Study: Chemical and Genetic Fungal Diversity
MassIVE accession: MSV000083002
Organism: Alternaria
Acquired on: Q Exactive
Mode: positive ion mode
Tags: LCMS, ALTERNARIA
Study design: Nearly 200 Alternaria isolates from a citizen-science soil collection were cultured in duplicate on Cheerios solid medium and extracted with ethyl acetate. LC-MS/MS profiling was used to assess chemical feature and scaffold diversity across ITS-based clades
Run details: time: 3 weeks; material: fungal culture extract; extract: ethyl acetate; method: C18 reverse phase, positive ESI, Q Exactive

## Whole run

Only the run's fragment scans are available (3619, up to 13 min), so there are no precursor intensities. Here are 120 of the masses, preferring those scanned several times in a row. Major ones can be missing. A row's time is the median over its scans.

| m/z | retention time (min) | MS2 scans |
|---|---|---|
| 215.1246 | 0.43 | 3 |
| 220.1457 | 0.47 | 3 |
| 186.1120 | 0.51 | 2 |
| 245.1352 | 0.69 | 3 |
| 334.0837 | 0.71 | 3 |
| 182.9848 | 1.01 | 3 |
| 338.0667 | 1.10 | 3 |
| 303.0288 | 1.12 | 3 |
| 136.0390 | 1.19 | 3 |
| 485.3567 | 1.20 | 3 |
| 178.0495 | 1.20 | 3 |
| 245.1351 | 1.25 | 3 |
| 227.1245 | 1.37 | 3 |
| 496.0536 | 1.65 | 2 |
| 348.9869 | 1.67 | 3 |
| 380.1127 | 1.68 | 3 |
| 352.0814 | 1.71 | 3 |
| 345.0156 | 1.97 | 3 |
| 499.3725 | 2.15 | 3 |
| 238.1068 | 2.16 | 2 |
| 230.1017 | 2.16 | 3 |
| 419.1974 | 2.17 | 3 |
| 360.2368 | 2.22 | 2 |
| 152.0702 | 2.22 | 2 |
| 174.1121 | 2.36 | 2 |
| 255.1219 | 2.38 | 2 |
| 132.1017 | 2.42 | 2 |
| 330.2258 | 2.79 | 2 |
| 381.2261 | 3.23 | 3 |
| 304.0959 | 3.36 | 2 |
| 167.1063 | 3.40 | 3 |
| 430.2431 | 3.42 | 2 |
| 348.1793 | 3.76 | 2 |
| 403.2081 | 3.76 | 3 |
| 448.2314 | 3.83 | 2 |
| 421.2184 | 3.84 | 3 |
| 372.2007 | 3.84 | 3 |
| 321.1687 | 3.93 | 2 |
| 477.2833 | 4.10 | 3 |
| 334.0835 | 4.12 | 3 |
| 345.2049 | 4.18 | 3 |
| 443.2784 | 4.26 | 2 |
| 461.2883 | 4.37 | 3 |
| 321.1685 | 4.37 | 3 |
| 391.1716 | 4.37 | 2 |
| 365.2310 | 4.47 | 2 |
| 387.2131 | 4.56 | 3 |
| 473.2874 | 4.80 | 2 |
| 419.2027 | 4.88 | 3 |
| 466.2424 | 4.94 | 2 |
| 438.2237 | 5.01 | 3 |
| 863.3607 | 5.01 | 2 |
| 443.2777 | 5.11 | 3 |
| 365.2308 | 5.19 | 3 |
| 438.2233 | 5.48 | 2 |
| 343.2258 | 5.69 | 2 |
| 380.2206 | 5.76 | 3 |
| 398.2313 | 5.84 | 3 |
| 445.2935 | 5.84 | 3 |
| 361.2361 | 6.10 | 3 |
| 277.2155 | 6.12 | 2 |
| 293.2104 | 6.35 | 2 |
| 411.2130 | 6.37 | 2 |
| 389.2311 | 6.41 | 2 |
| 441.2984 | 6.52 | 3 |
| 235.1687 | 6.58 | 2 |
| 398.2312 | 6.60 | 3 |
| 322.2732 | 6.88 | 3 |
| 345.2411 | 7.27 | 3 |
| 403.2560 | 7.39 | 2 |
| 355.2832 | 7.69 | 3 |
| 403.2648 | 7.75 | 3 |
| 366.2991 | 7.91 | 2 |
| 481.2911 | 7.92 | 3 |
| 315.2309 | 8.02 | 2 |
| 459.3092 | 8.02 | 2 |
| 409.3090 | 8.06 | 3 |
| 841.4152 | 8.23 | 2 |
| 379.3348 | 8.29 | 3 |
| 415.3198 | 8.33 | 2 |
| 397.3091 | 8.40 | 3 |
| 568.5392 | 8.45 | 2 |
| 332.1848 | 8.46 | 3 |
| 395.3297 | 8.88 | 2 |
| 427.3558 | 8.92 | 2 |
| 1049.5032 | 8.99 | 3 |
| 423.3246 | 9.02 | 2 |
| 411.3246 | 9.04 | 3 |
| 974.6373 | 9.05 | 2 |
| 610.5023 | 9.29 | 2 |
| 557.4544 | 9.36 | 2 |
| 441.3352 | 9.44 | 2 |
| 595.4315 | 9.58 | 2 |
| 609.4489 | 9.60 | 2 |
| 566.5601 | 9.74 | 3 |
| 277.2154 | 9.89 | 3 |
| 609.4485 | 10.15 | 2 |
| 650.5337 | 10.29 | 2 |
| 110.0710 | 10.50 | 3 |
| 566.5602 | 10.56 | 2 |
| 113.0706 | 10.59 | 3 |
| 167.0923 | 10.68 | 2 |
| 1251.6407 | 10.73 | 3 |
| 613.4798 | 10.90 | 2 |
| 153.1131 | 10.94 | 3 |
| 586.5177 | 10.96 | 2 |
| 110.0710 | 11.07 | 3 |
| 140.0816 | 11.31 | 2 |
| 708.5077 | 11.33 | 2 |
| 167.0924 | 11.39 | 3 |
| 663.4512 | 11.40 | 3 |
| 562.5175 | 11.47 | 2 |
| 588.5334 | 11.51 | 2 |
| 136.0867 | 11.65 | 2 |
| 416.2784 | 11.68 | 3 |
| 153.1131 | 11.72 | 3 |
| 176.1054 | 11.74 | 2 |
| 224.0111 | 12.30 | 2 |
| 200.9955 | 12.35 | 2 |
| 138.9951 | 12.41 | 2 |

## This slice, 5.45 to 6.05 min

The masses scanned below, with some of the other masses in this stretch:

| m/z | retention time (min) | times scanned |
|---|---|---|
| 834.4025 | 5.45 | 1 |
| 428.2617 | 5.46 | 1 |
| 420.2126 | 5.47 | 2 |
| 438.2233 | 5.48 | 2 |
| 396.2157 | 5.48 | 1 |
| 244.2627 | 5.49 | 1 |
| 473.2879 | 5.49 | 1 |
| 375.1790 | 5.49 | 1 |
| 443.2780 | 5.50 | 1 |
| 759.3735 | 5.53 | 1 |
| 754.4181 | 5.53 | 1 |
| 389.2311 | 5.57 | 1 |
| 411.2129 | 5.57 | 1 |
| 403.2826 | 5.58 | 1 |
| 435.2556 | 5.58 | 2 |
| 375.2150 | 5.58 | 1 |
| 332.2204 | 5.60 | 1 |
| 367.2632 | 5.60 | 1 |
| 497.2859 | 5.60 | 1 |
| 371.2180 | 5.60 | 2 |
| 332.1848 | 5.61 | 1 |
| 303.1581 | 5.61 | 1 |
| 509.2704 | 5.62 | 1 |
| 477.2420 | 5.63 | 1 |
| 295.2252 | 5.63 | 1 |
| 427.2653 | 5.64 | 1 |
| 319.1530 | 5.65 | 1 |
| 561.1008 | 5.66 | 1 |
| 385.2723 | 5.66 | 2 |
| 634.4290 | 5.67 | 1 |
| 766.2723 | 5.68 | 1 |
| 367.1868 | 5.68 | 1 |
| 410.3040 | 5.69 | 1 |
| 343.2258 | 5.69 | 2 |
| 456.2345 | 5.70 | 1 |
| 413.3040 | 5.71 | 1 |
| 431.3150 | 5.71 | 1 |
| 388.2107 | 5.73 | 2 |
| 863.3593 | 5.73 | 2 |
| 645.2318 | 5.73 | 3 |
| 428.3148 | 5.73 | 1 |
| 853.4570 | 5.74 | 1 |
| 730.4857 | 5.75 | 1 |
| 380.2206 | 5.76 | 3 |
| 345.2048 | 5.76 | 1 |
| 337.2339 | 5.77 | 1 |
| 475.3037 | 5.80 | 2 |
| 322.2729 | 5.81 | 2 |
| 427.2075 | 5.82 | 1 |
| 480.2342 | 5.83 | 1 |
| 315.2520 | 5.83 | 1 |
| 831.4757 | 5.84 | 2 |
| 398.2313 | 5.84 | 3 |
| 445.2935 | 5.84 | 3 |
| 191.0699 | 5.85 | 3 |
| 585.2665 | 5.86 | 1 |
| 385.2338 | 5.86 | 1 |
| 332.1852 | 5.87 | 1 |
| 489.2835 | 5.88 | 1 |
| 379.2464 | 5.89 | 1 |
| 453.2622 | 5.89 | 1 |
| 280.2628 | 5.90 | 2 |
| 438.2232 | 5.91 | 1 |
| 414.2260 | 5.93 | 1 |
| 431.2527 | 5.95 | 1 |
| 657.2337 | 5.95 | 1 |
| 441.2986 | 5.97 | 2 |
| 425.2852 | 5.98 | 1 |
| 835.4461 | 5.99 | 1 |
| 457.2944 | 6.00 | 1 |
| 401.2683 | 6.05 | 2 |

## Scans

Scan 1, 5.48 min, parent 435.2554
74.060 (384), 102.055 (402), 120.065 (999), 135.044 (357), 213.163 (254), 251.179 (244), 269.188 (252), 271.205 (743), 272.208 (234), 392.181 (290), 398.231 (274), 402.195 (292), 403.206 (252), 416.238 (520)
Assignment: Fragments with one fitting formula: 120.065 C4H10NO3+, 102.055 C4H8NO2+, 74.060 C3H8NO+.

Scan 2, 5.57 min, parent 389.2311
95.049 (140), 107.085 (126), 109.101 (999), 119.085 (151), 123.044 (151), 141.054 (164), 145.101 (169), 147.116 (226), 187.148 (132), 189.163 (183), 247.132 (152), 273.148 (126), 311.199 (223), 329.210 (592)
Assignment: The ion is C23H33O5+. Likely class: Prenol lipids.
Annotated peaks:
95.049 C6H7O+
107.085 C8H11+
109.101 C8H13+
119.085 C9H11+
123.044 C7H7O2+
141.054 C7H9O3+
145.101 C11H13+
147.116 C11H15+
187.148 C14H19+
189.163 C14H21+
247.132 C15H19O3+
273.148 C17H21O3+
311.199 C21H27O2+
329.210 C21H29O3+

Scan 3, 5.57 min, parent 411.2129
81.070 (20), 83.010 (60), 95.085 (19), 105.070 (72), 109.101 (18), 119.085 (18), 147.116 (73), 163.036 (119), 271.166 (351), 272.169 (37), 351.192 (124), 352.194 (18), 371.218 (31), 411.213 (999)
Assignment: Ion C23H32NaO5+, likely [M+Na]+ of C23H32O5; structure open.
Annotated peaks:
81.070 C6H9+
83.010 C2H4NaO2+
95.085 C7H11+
105.070 C8H9+
109.101 C8H13+
119.085 C9H11+
147.116 C11H15+
163.036 C7H8NaO3+
271.166 C16H24NaO2+
351.192 C21H28NaO3+
411.213 C23H32NaO5+ (precursor)

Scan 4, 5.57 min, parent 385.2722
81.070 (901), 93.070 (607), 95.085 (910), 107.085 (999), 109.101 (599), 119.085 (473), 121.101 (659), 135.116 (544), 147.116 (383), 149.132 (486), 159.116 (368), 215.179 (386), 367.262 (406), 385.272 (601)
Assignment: The ion is C25H37O3+.
Annotated peaks:
81.070 C6H9+
93.070 C7H9+
95.085 C7H11+
107.085 C8H11+
109.101 C8H13+
119.085 C9H11+
135.116 C10H15+
147.116 C11H15+
149.132 C11H17+
159.116 C12H15+
215.179 C16H23+
367.262 C25H35O2+
385.272 C25H37O3+ (precursor)

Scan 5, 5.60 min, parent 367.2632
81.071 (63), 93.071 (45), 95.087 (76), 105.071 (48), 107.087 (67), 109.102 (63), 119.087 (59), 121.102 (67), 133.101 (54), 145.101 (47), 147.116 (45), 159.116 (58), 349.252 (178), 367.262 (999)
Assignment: The ion is C25H35O2+. Likely class: Prenol lipids.
Annotated peaks:
133.101 C10H13+
145.101 C11H13+
147.116 C11H15+
159.116 C12H15+
349.252 C25H33O+
367.262 C25H35O2+ (precursor)

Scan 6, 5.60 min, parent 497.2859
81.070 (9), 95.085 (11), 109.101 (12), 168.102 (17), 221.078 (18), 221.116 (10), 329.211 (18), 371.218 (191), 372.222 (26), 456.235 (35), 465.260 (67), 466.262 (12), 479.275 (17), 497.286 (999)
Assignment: Ion C28H42NaO6+, likely [M+Na]+ of C28H42O6; structure open.
Annotated peaks:
81.070 C6H9+
95.085 C7H11+
109.101 C8H13+
221.078 C10H14NaO4+
221.116 C13H17O3+
329.211 C21H29O3+
371.218 C21H32NaO4+
465.260 C27H38NaO5+
479.275 C28H40NaO5+
497.286 C28H42NaO6+ (precursor)

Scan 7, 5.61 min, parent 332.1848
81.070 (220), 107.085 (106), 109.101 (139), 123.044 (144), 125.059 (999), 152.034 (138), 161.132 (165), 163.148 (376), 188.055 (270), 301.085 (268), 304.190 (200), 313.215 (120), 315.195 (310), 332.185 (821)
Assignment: The ion is C19H26NO4+.
Annotated peaks:
81.070 C6H9+
107.085 C8H11+
109.101 C8H13+
123.044 C7H7O2+
125.059 C7H9O2+
152.034 C7H6NO3+
161.132 C12H17+
163.148 C12H19+
304.190 C18H26NO3+
332.185 C19H26NO4+ (precursor)

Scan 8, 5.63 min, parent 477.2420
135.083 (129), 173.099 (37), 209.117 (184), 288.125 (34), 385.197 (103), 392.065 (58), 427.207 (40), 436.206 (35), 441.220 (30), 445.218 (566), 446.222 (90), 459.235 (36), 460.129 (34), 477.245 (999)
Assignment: Formula candidates: C21H37N2O10+, score 0.32.

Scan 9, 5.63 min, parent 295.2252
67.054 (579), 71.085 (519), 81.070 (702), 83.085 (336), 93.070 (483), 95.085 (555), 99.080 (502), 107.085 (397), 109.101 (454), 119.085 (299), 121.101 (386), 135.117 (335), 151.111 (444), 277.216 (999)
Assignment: The ion is C18H31O3+.
Annotated peaks:
67.054 C5H7+
71.085 C5H11+
81.070 C6H9+
83.085 C6H11+
93.070 C7H9+
95.085 C7H11+
99.080 C6H11O+
107.085 C8H11+
109.101 C8H13+
119.085 C9H11+
135.117 C10H15+
151.111 C10H15O+
277.216 C18H29O2+

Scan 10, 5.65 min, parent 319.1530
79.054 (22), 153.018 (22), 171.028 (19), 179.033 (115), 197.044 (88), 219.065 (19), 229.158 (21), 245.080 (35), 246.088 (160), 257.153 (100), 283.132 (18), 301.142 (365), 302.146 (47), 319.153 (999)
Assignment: The ion is C18H23O5+. May be an in-source fragment.
Annotated peaks:
79.054 C6H7+
153.018 C7H5O4+
171.028 C7H7O5+
179.033 C9H7O4+
197.044 C9H9O5+
219.065 C12H11O4+
229.158 C16H21O+
245.080 C14H13O4+
246.088 C14H14O4+•
257.153 C17H21O2+
283.132 C18H19O3+
301.142 C18H21O4+
319.153 C18H23O5+ (precursor)

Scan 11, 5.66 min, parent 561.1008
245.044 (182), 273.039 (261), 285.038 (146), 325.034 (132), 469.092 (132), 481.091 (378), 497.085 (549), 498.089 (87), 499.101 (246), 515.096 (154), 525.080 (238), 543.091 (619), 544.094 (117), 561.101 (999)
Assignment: Ion C29H21O12+, likely [M+H]+ of C29H20O12; structure open.
Annotated peaks:
245.044 C13H9O5+
273.039 C14H9O6+
285.038 C15H9O6+
325.034 C17H9O7+
469.092 C27H17O8+
481.091 C28H17O8+
497.085 C28H17O9+
499.101 C28H19O9+
515.096 C28H19O10+
525.080 C29H17O10+
543.091 C29H19O11+
561.101 C29H21O12+ (precursor)
Ranked candidates for C29H20O12 [M+H]+:
Alternarlactone B, COc1cc(O)c2c(c1)C1=CC(=O)C3(O)Oc4c(O)cc5oc(=O)c6c(O)cc(OC)cc6c5c4C3C1(C)OC2=O 13%
Verrulactone E, COc1cc(O)c2c(c1)C1=CC(=O)C3(O)c4c(OC)cc(O)c5c(=O)oc6cc(O)c(O)c(c6c45)C3C1(C)OC2=O 10%
not listed 77%

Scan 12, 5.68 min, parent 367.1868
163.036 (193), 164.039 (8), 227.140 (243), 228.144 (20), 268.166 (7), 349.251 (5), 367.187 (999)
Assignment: Ion C21H28NaO4+, likely [M+Na]+ of C21H28O4; structure open.
Annotated peaks:
163.036 C7H8NaO3+
227.140 C14H20NaO+
367.187 C21H28NaO4+ (precursor)
Ranked candidates for C21H28O4 [M+Na]+:
CC1CC(=O)C2=C(O1)OC1(C)CCC3C(C)(C)C=CC(=O)C3(C)C1C2 16%
CC1CC2=C(CC3C(C)(CCC4C(C)(C)C=CC(=O)C43C)O2)C(=O)O1 9%
CC(C=O)=CCCC(C)C1=CCC2(C)OC3=C(CC12)C(=O)CCC3O 5%
not listed 70%

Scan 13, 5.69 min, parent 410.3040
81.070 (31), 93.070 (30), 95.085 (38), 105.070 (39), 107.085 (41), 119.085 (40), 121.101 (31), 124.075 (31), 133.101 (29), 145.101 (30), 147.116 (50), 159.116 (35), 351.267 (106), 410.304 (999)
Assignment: The ion is C27H40NO2+.
Annotated peaks:
81.070 C6H9+
93.070 C7H9+
95.085 C7H11+
105.070 C8H9+
107.085 C8H11+
119.085 C9H11+
124.075 C7H10NO+
133.101 C10H13+
145.101 C11H13+
147.116 C11H15+
159.116 C12H15+
351.267 C25H35O+
410.304 C27H40NO2+ (precursor)

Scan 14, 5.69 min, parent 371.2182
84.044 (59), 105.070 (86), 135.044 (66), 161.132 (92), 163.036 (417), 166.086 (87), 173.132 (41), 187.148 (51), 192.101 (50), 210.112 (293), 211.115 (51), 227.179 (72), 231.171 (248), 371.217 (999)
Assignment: Ion C21H32NaO4+, likely [M+Na]+ of C21H32O4; structure open.
Annotated peaks:
105.070 C8H9+
135.044 C8H7O2+
161.132 C12H17+
163.036 C7H8NaO3+
173.132 C13H17+
187.148 C14H19+
227.179 C17H23+
231.171 C14H24NaO+
371.217 C21H32NaO4+ (precursor)

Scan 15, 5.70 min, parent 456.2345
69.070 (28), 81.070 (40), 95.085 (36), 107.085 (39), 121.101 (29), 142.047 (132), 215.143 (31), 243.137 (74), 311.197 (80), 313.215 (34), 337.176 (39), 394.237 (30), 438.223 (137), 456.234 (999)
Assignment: Ion C24H35NNaO6+, likely [M+Na]+ of C24H35NO6; structure open.
Annotated peaks:
69.070 C5H9+
81.070 C6H9+
95.085 C7H11+
107.085 C8H11+
142.047 C4H9NNaO3+
215.143 C15H19O+
243.137 C16H19O2+
311.197 C19H28NaO2+
313.215 C21H29O2+
337.176 C20H26NaO3+
438.223 C24H33NNaO5+
456.234 C24H35NNaO6+ (precursor)

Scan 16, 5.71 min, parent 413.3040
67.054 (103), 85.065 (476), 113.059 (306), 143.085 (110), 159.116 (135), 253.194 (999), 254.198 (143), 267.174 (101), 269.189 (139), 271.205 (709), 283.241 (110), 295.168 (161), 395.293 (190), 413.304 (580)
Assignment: The ion is C27H41O3+. Likely class: Steroids and steroid derivatives.
Annotated peaks:
67.054 C5H7+
85.065 C5H9O+
113.059 C6H9O2+
143.085 C11H11+
159.116 C12H15+
253.194 C19H25+
267.174 C19H23O+
269.189 C19H25O+
271.205 C19H27O+
283.241 C21H31+
395.293 C27H39O2+
413.304 C27H41O3+ (precursor)

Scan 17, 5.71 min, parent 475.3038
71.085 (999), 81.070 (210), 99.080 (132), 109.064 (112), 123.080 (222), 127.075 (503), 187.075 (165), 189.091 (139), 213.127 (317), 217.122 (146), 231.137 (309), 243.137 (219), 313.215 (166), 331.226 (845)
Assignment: The ion is C28H43O6+.
Annotated peaks:
71.085 C5H11+
81.070 C6H9+
99.080 C6H11O+
109.064 C7H9O+
123.080 C8H11O+
127.075 C7H11O2+
187.075 C12H11O2+
189.091 C12H13O2+
213.127 C15H17O+
217.122 C14H17O2+
231.137 C15H19O2+
243.137 C16H19O2+
313.215 C21H29O2+
331.226 C21H31O3+

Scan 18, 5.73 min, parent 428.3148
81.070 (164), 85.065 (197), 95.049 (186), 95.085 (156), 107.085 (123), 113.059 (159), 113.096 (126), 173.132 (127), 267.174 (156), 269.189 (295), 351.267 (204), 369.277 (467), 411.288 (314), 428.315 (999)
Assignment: Best ion formula, uncertain: C27H42NO3+.
Annotated peaks:
81.070 C6H9+
85.065 C5H9O+
95.049 C6H7O+
95.085 C7H11+
107.085 C8H11+
113.059 C6H9O2+
113.096 C7H13O+
173.132 C13H17+
267.174 C19H23O+
269.189 C19H25O+
351.267 C25H35O+
369.277 C25H37O2+
411.288 C27H39O3+
428.315 C27H42NO3+ (precursor)

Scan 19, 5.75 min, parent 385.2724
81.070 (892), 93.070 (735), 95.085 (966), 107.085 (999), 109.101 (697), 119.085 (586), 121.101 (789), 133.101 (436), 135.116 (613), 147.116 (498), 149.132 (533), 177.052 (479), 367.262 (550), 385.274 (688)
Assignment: The ion is C25H37O3+.
Annotated peaks:
81.070 C6H9+
93.070 C7H9+
95.085 C7H11+
107.085 C8H11+
109.101 C8H13+
119.085 C9H11+
133.101 C10H13+
135.116 C10H15+
147.116 C11H15+
149.132 C11H17+
367.262 C25H35O2+
385.274 C25H37O3+ (precursor)

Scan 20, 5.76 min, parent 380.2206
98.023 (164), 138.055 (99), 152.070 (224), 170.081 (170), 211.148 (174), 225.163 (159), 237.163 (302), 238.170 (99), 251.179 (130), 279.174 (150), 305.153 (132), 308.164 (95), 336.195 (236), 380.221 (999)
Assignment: The ion is C24H30NO3+.
Annotated peaks:
98.023 C4H4NO2+
138.055 C7H8NO2+
152.070 C8H10NO2+
170.081 C8H12NO3+
211.148 C16H19+
225.163 C17H21+
237.163 C18H21+
251.179 C19H23+
279.174 C20H23O+
305.153 C21H21O2+
308.164 C20H22NO2+
336.195 C22H26NO2+
380.221 C24H30NO3+ (precursor)

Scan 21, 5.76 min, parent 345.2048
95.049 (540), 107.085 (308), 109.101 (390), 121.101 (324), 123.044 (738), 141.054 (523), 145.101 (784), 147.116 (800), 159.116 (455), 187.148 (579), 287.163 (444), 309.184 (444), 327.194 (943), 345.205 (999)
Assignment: Comes out with scan 12, and the two masses fit one molecule, C21H28O4, as [M+Na]+ there and [M+H]+ here. The ion is then C21H29O4+.
Annotated peaks:
95.049 C6H7O+
107.085 C8H11+
109.101 C8H13+
123.044 C7H7O2+
141.054 C7H9O3+
145.101 C11H13+
147.116 C11H15+
159.116 C12H15+
187.148 C14H19+
287.163 C18H23O3+
309.184 C21H25O2+
327.194 C21H27O3+
345.205 C21H29O4+ (precursor)

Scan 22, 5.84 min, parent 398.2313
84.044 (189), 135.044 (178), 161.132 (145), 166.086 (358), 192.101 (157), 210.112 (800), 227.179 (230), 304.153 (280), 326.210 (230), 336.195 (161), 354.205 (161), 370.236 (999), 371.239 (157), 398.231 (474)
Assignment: Ion C24H32NO4+, likely [M+H]+ of C24H31NO4; structure open.
Annotated peaks:
84.044 C4H6NO+
135.044 C8H7O2+
161.132 C12H17+
166.086 C9H12NO2+
192.101 C11H14NO2+
210.112 C11H16NO3+
227.179 C17H23+
304.153 C17H22NO4+
326.210 C21H28NO2+
336.195 C22H26NO2+
354.205 C22H28NO3+
370.236 C23H32NO3+
398.231 C24H32NO4+ (precursor)
Ranked candidates for C24H31NO4 [M+H]+:
Altercrasin E, CC=CC1C=C2C=CC3CC(C)CCC3C2(C)C(=O)C12C(=O)NC(C(C)O)C2=O 10%
CC=CC=CC1C=CC2CC(C)C=CC2C1(C)C(O)=C1C(=O)NC(C(C)O)C1=O (in silico) 10%
not listed 80%

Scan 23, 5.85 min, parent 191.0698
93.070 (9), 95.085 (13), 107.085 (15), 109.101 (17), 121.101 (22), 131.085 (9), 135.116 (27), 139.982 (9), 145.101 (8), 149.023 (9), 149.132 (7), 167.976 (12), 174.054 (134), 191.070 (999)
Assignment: Likely calcium adduct ion: CaC5H15N2O3+.

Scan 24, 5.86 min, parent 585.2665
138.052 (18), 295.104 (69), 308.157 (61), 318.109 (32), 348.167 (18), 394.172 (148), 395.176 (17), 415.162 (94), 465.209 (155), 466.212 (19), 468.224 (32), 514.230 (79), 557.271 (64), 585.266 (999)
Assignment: Ion C31H38N4NaO6+, likely [M+Na]+ of C31H38N4O6; structure open.
Annotated peaks:
138.052 C5H9NNaO2+
295.104 C15H16N2NaO3+
308.157 C13H23N3NaO4+
318.109 C18H17NNaO3+
348.167 C19H23N3NaO2+
394.172 C20H25N3NaO4+
465.209 C23H30N4NaO5+
468.224 C27H31N3NaO3+
514.230 C28H33N3NaO5+
557.271 C30H38N4NaO5+
585.266 C31H38N4NaO6+ (precursor)
Ranked candidates for C31H38N4O6 [M+Na]+:
CC1NC(=O)C(C(C)C)NC(=O)C2CCCN2C(=O)C(Cc2ccccc2)NC(=O)C(Cc2ccccc2)OC1=O (in silico) 12%
not listed 88%

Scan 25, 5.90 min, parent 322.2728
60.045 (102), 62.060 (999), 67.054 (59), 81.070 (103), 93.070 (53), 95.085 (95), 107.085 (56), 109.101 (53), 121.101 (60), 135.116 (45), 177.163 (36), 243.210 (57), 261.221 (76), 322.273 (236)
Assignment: A weak lead: NAE 18:3, C20H35NO2, [M+H]+.
Annotated peaks:
60.045 C2H6NO+
62.060 C2H8NO+
67.054 C5H7+
81.070 C6H9+
93.070 C7H9+
95.085 C7H11+
107.085 C8H11+
109.101 C8H13+
135.116 C10H15+
243.210 C18H27+
261.221 C18H29O+
322.273 C20H36NO2+ (precursor)

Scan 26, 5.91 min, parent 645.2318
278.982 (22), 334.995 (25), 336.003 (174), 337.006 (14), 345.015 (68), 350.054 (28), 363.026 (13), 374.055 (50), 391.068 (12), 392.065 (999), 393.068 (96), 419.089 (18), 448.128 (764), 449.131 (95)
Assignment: Best ion formula, uncertain: C33H39O13+. What was isolated is the M+2 isotope of that ion.

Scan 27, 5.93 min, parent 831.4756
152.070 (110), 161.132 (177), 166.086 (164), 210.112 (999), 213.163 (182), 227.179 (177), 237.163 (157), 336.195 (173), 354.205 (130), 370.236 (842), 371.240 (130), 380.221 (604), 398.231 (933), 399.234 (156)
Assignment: Best ion formula, uncertain: C48H67N2O10+.
Annotated peaks:
152.070 C8H10NO2+
161.132 C12H17+
166.086 C9H12NO2+
210.112 C11H16NO3+
213.163 C16H21+
227.179 C17H23+
237.163 C18H21+
336.195 C22H26NO2+
354.205 C22H28NO3+
370.236 C23H32NO3+
380.221 C24H30NO3+
398.231 C24H32NO4+

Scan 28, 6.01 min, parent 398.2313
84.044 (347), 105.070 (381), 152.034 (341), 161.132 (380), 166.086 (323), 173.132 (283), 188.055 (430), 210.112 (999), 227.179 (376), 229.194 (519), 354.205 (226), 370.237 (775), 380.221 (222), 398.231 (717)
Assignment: Ion C24H32NO4+, likely [M+H]+ of C24H31NO4; structure open.
Annotated peaks:
84.044 C4H6NO+
105.070 C8H9+
152.034 C7H6NO3+
161.132 C12H17+
166.086 C9H12NO2+
173.132 C13H17+
210.112 C11H16NO3+
227.179 C17H23+
229.194 C17H25+
354.205 C22H28NO3+
370.237 C23H32NO3+
380.221 C24H30NO3+
398.231 C24H32NO4+ (precursor)
Ranked candidates for C24H31NO4 [M+H]+:
Altercrasin E, CC=CC1C=C2C=CC3CC(C)CCC3C2(C)C(=O)C12C(=O)NC(C(C)O)C2=O 10%
CC=CC=CC1C=CC2CC(C)C=CC2C1(C)C(O)=C1C(=O)NC(C(C)O)C1=O (in silico) 10%
not listed 80%

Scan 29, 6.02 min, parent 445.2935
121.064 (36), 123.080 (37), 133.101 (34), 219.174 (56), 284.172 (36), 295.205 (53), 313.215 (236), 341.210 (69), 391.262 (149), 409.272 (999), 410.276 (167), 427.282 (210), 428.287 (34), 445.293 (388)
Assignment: The ion is C27H41O5+.
Annotated peaks:
219.174 C15H23O+
295.205 C21H27O+
313.215 C21H29O2+
341.210 C22H29O3+
391.262 C27H35O2+
409.272 C27H37O3+
427.282 C27H39O4+
445.293 C27H41O5+ (precursor)

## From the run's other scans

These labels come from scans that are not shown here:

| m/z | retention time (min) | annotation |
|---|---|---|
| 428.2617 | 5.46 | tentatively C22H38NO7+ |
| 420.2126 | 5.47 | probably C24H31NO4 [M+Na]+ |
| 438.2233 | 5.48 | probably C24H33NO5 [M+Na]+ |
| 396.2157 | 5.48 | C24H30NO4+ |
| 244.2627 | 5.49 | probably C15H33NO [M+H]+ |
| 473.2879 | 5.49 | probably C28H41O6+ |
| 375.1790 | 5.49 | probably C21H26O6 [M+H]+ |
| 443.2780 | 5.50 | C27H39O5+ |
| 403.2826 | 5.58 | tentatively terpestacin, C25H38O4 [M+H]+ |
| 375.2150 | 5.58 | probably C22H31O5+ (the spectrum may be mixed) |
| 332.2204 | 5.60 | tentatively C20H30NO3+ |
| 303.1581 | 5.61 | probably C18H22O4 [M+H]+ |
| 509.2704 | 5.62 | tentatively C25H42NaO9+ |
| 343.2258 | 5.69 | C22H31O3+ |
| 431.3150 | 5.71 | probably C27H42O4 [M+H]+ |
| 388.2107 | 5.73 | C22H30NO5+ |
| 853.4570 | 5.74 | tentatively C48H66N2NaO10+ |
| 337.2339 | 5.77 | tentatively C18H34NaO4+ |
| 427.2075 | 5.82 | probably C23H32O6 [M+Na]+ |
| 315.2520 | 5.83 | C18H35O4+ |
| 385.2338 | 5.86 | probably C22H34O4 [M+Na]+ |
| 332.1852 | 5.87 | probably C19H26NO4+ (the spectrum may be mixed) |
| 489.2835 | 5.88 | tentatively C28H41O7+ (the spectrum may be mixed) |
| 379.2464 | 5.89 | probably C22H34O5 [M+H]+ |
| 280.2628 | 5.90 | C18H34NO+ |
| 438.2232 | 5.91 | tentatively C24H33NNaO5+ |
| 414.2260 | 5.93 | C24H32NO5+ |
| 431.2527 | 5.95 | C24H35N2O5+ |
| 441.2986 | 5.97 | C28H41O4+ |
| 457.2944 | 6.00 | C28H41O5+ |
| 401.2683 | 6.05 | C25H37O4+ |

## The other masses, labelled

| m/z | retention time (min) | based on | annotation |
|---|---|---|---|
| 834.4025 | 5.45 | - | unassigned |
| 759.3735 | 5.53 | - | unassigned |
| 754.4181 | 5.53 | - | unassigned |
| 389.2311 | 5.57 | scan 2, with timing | probably [M+H]+ of the molecule that gives 411.2129 (C23H32O5) |
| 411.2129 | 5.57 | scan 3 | probably C23H32O5 [M+Na]+ |
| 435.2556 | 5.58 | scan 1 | unassigned |
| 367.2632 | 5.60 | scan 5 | C25H35O2+ |
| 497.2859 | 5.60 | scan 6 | probably C28H42O6 [M+Na]+ |
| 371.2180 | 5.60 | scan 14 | probably C21H32O4 [M+Na]+ |
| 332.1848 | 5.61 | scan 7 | C19H26NO4+ |
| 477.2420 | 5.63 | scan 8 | unassigned |
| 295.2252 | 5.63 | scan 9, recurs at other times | C18H31O3+ (perhaps background, or a peak's tail) |
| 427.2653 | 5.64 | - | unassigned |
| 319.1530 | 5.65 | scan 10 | C18H23O5+ |
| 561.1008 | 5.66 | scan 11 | probably C29H20O12 [M+H]+ |
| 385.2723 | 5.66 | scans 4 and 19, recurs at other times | C25H37O3+ (perhaps background, or a peak's tail) |
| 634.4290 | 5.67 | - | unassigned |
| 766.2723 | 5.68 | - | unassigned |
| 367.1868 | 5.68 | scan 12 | probably C21H28O4 [M+Na]+ |
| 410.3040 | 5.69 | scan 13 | C27H40NO2+ |
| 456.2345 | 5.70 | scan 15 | probably C24H35NO6 [M+Na]+ |
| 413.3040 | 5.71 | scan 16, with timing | probably [M+H-H2O]+ of the molecule that gives 431.3150 (C27H42O4) |
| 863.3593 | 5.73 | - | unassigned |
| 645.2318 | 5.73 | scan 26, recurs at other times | perhaps an isotope peak of C33H39O13+ (perhaps background, or a peak's tail) |
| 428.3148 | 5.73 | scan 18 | tentatively C27H42NO3+ |
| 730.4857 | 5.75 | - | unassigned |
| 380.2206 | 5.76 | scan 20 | C24H30NO3+ |
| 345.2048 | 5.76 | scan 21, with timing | probably [M+H]+ of the molecule that gives 367.1868 (C21H28O4) |
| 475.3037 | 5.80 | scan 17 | C28H43O6+ |
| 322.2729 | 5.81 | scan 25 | tentatively NAE 18:3, C20H35NO2 [M+H]+ |
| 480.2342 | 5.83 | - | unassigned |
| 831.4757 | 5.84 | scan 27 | tentatively C48H67N2O10+ |
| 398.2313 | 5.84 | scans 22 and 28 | probably C24H31NO4 [M+H]+ |
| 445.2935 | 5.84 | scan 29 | C27H41O5+ |
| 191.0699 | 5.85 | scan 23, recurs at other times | probably a calcium adduct ion (perhaps background, or a peak's tail) |
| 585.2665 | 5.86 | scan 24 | probably C31H38N4O6 [M+Na]+ |
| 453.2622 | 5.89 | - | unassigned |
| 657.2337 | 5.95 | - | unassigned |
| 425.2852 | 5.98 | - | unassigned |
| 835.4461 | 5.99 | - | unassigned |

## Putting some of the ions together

- At 5.57 min, 2 masses probably come from one molecule, C23H32O5: 411.2129 [M+Na]+ and 389.2311 [M+H]+.
- At 5.68 min, 2 masses probably come from one molecule, C21H28O4: 367.1868 [M+Na]+ and 345.2048 [M+H]+.
- At 5.71 min, 2 masses probably come from one molecule, C27H42O4: 431.3150 [M+H]+ and 413.3040 [M+H-H2O]+.